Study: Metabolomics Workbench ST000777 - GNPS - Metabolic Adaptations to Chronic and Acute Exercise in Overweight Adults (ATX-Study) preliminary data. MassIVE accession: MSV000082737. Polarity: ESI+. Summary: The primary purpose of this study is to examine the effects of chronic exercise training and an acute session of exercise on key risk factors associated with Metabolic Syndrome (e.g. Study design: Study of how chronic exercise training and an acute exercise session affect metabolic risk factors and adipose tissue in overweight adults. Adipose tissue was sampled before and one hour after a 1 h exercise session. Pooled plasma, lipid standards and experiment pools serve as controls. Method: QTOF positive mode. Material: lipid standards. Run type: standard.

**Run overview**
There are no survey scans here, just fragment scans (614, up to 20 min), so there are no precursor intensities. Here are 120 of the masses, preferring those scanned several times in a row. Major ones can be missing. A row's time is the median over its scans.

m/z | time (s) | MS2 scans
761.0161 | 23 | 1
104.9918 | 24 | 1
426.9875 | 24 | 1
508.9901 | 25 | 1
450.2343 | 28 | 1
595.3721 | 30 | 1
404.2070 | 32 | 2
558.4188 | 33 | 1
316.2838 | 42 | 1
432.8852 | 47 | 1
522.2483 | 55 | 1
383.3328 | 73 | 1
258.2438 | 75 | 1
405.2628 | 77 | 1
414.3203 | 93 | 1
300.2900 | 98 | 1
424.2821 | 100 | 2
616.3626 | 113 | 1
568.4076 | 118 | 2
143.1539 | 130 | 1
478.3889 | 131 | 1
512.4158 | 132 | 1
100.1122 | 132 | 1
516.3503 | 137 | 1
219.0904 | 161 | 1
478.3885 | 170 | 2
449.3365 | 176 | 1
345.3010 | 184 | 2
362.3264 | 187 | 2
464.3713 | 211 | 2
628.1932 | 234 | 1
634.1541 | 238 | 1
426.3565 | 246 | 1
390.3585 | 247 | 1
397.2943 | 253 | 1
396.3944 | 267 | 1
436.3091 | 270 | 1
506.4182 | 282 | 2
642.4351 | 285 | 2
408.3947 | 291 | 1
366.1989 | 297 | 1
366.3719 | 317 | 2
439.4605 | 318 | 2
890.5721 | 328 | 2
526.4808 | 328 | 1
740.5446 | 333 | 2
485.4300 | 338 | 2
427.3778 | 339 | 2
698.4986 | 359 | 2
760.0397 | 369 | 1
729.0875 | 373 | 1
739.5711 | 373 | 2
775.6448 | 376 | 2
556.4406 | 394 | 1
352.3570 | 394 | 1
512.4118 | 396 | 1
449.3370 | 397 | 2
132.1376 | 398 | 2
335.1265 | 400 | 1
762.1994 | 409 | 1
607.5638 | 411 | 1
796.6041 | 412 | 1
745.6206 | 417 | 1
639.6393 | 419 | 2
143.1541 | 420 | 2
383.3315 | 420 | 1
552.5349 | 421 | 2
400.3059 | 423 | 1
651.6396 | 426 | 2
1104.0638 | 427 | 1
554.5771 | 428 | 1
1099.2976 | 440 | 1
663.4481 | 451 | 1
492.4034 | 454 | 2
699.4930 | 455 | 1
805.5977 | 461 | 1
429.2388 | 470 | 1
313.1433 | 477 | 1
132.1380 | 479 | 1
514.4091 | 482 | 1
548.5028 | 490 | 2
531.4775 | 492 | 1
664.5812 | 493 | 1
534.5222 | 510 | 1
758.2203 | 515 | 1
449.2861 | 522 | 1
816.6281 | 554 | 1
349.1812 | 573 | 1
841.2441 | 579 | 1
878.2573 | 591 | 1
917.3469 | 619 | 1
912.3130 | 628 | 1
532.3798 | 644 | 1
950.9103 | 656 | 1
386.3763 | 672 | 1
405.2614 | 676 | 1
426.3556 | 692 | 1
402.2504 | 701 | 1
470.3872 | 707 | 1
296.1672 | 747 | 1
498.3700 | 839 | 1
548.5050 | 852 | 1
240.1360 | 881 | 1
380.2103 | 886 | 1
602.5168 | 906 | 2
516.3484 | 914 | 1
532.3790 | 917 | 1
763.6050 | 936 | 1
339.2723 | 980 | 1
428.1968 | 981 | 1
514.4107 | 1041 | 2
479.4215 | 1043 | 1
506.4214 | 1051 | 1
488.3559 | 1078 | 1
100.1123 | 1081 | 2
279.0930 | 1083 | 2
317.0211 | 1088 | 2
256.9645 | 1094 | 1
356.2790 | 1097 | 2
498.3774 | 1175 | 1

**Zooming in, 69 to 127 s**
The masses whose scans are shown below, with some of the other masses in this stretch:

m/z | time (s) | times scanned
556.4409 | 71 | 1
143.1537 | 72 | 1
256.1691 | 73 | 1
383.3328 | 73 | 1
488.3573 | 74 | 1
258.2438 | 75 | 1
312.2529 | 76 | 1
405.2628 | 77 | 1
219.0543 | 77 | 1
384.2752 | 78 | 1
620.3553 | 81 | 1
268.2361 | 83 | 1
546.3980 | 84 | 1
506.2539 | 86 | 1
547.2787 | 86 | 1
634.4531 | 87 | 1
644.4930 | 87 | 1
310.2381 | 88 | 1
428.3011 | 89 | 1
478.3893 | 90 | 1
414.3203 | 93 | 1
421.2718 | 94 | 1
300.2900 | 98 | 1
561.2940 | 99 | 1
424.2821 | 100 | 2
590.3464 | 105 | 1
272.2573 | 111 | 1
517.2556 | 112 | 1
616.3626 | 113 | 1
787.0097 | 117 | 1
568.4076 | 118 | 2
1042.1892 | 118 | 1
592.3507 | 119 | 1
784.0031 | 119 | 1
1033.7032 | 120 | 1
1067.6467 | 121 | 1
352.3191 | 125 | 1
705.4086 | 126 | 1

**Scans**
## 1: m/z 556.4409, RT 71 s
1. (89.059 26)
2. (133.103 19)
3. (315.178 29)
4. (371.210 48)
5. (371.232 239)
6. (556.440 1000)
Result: The ion is C28H62NO9+. A better scan would help confirm this.

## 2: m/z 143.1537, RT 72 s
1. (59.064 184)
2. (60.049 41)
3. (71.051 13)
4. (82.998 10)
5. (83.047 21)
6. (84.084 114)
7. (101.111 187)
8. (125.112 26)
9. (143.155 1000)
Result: The ion is C8H19N2+. A better scan would help confirm this.

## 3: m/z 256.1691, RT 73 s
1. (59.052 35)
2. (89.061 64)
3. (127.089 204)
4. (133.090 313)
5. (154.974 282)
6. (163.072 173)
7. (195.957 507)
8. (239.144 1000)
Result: Ion formula probably C17H22NO+. (p = 0.71).
Peaks: 239.144 C17H19O+

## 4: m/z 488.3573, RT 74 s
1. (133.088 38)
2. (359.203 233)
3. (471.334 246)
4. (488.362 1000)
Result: Ion formula probably C26H50NO7+. (p = 0.54).
Peaks: 488.362 C26H50NO7+ (precursor) | 471.334 C26H47O7+

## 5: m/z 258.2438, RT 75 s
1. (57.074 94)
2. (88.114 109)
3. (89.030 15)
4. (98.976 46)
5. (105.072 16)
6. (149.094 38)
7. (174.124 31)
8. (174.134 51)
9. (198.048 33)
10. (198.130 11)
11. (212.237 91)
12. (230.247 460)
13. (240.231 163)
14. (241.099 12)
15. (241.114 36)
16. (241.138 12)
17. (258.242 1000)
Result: The ion is C15H32NO2+. A better scan would help confirm this. (p = 0.92).
Chance of each structure for C15H31NO2 [M+H]+: tradecamide, CN(C)C(=O)CCCCCCCCCCCCO 22% | 2-(methylamino)tetradec-4-ene-1,3-diol, CCCCCCCCCC=CC(O)C(CO)NC 3% | none of these 75%
Peaks: 258.242 C15H32NO2+ (precursor) | 240.231 C15H30NO+ | 230.247 C14H32NO+ | 212.237 C14H30N+

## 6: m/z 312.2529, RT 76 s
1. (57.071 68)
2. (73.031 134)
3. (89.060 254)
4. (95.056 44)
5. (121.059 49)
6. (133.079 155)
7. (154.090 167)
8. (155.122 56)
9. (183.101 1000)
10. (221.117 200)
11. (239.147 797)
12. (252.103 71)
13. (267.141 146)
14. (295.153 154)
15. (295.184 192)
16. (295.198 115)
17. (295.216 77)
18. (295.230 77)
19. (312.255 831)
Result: [M+NH4]+ of C18H30O3; a weak lead is NP-40, CC(C)(C)CC(C)(C)c1ccc(OCCOCCO)cc1 or something close to it.

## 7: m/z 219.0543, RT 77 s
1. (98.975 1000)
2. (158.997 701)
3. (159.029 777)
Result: Reads as metal adduct ion. (p = 0.60)

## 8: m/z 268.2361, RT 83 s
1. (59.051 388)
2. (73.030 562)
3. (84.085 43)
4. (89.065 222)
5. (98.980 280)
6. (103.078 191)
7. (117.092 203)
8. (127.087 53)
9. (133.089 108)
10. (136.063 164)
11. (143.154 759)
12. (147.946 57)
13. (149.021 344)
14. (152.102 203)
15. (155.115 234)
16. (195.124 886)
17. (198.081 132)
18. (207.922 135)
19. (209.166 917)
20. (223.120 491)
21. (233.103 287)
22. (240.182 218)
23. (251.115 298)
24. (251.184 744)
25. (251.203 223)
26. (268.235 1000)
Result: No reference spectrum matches. Formula: undetermined. Small ions: 143.154 C8H19N2+.

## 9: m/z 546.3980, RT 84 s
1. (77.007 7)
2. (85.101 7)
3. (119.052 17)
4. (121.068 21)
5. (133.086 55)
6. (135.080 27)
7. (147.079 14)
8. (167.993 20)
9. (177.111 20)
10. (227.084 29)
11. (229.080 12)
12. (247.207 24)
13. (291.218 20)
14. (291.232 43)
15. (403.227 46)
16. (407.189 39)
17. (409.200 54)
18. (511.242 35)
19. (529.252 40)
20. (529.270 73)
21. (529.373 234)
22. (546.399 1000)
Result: C29H56NO8+; most likely C29H52O8 as [M+NH4]+. No structure assigned. A better scan would help confirm this. (p = 0.90).
Peaks: 546.399 C29H56NO8+ (precursor) | 529.373 C29H53O8+ | 291.232 C19H31O2+ | 291.218 C15H31O5+ | 247.207 C17H27O+ | 135.080 C9H11O+

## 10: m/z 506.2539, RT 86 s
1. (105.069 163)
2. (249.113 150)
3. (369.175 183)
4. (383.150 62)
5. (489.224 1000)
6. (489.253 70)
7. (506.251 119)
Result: Ion formula probably C30H36NO6+. (p = 0.57).
Peaks: 506.251 C30H36NO6+ (precursor) | 489.224 C30H33O6+ | 383.150 C22H23O6+ | 249.113 C14H17O4+ | 105.069 C8H9+

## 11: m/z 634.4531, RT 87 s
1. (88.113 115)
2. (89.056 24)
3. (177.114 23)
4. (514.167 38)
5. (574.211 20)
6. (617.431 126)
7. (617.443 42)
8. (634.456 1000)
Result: Ion formula probably C33H64NO10+. A better scan would help confirm this. (p = 0.88).
Peaks: 634.456 C33H64NO10+ (precursor) | 617.431 C33H61O10+

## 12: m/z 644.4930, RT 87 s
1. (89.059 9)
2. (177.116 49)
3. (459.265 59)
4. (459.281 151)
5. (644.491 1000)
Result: Ion formula probably C32H70NO11+. (p = 0.81). Class: Organooxygen compounds.
Peaks: 644.491 C32H70NO11+ (precursor) | 459.281 C20H43O11+ | 89.059 C4H9O2+

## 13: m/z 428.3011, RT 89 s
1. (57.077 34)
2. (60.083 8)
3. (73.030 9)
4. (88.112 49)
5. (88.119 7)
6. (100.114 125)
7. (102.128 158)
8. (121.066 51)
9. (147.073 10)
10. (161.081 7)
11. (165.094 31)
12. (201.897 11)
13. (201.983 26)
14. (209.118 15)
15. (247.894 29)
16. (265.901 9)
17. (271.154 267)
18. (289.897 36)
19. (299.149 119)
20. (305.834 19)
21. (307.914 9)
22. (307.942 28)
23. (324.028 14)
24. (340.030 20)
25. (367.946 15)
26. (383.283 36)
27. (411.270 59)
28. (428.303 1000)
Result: Ion formula probably C23H42NO6+. A better scan would help confirm this. (p = 0.53).
Peaks: 428.303 C23H42NO6+ (precursor) | 299.149 C15H23O6+ | 271.154 C14H23O5+ | 209.118 C12H17O3+ | 121.066 C8H9O+ | 102.128 C6H16N+ | 88.112 C5H14N+

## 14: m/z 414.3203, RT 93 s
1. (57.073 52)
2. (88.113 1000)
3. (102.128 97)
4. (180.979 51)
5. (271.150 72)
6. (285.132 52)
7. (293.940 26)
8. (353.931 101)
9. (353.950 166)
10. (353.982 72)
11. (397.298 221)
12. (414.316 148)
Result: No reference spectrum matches. Tentative formulas, best first: C23H44NO5+ 0.72. Small ions: 102.128 C6H16N+, 88.113 C5H14N+.

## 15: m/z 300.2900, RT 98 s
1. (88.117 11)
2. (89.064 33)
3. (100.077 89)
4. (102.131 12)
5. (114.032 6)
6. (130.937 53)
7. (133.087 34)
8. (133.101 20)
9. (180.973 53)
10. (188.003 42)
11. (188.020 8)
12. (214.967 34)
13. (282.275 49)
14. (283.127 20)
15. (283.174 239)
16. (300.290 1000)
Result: Ion formula probably C18H38NO2+.

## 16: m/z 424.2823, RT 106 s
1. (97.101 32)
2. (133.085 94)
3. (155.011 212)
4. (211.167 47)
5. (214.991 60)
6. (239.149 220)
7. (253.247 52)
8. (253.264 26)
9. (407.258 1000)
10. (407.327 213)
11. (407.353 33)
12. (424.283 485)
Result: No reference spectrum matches. Tentative formulas, best first: C20H43NO6P+ 0.63. Assuming C20H43NO6P+: fragment formulas: 407.258 C20H40O6P+, 155.011 C3H8O5P+, 133.085 C6H13O3+. Neutral losses: NH3 to 407.258.

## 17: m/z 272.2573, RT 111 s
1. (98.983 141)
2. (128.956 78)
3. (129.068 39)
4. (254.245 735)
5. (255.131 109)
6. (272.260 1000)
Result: The ion is C16H34NO2+.

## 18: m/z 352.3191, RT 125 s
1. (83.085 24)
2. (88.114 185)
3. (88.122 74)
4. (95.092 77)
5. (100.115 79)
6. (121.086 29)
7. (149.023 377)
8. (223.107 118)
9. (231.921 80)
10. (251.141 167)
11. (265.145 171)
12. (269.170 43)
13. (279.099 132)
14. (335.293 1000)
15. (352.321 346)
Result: Ion formula probably C22H42NO2+. A better scan would help confirm this.

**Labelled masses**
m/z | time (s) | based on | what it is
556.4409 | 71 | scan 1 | probably C28H62NO9+
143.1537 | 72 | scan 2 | probably C8H19N2+
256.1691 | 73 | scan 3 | tentatively C17H22NO+
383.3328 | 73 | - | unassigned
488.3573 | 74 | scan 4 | tentatively C26H50NO7+
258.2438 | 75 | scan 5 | probably C15H32NO2+
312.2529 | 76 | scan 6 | tentatively NP-40 or an isomer, C18H30O3 [M+NH4]+, usually a lab contaminant
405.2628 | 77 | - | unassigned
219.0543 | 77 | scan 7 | probably a metal adduct ion
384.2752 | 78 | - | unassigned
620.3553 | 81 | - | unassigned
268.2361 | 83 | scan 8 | unassigned
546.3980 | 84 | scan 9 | probably C29H52O8 [M+NH4]+
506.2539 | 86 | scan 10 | tentatively C30H36NO6+
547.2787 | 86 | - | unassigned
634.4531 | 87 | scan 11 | tentatively C33H64NO10+
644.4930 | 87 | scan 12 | tentatively C32H70NO11+
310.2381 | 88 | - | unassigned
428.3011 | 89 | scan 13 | tentatively C23H42NO6+
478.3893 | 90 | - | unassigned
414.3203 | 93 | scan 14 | unassigned
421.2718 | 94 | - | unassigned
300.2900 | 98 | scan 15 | tentatively C18H38NO2+
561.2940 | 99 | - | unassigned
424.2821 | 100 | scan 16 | unassigned
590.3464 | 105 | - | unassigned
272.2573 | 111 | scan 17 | probably C16H34NO2+
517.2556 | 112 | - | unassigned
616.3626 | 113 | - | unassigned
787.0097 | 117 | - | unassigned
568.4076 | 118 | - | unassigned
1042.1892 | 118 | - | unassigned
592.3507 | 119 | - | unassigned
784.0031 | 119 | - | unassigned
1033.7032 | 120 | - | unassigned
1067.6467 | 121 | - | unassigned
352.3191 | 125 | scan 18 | tentatively C22H42NO2+
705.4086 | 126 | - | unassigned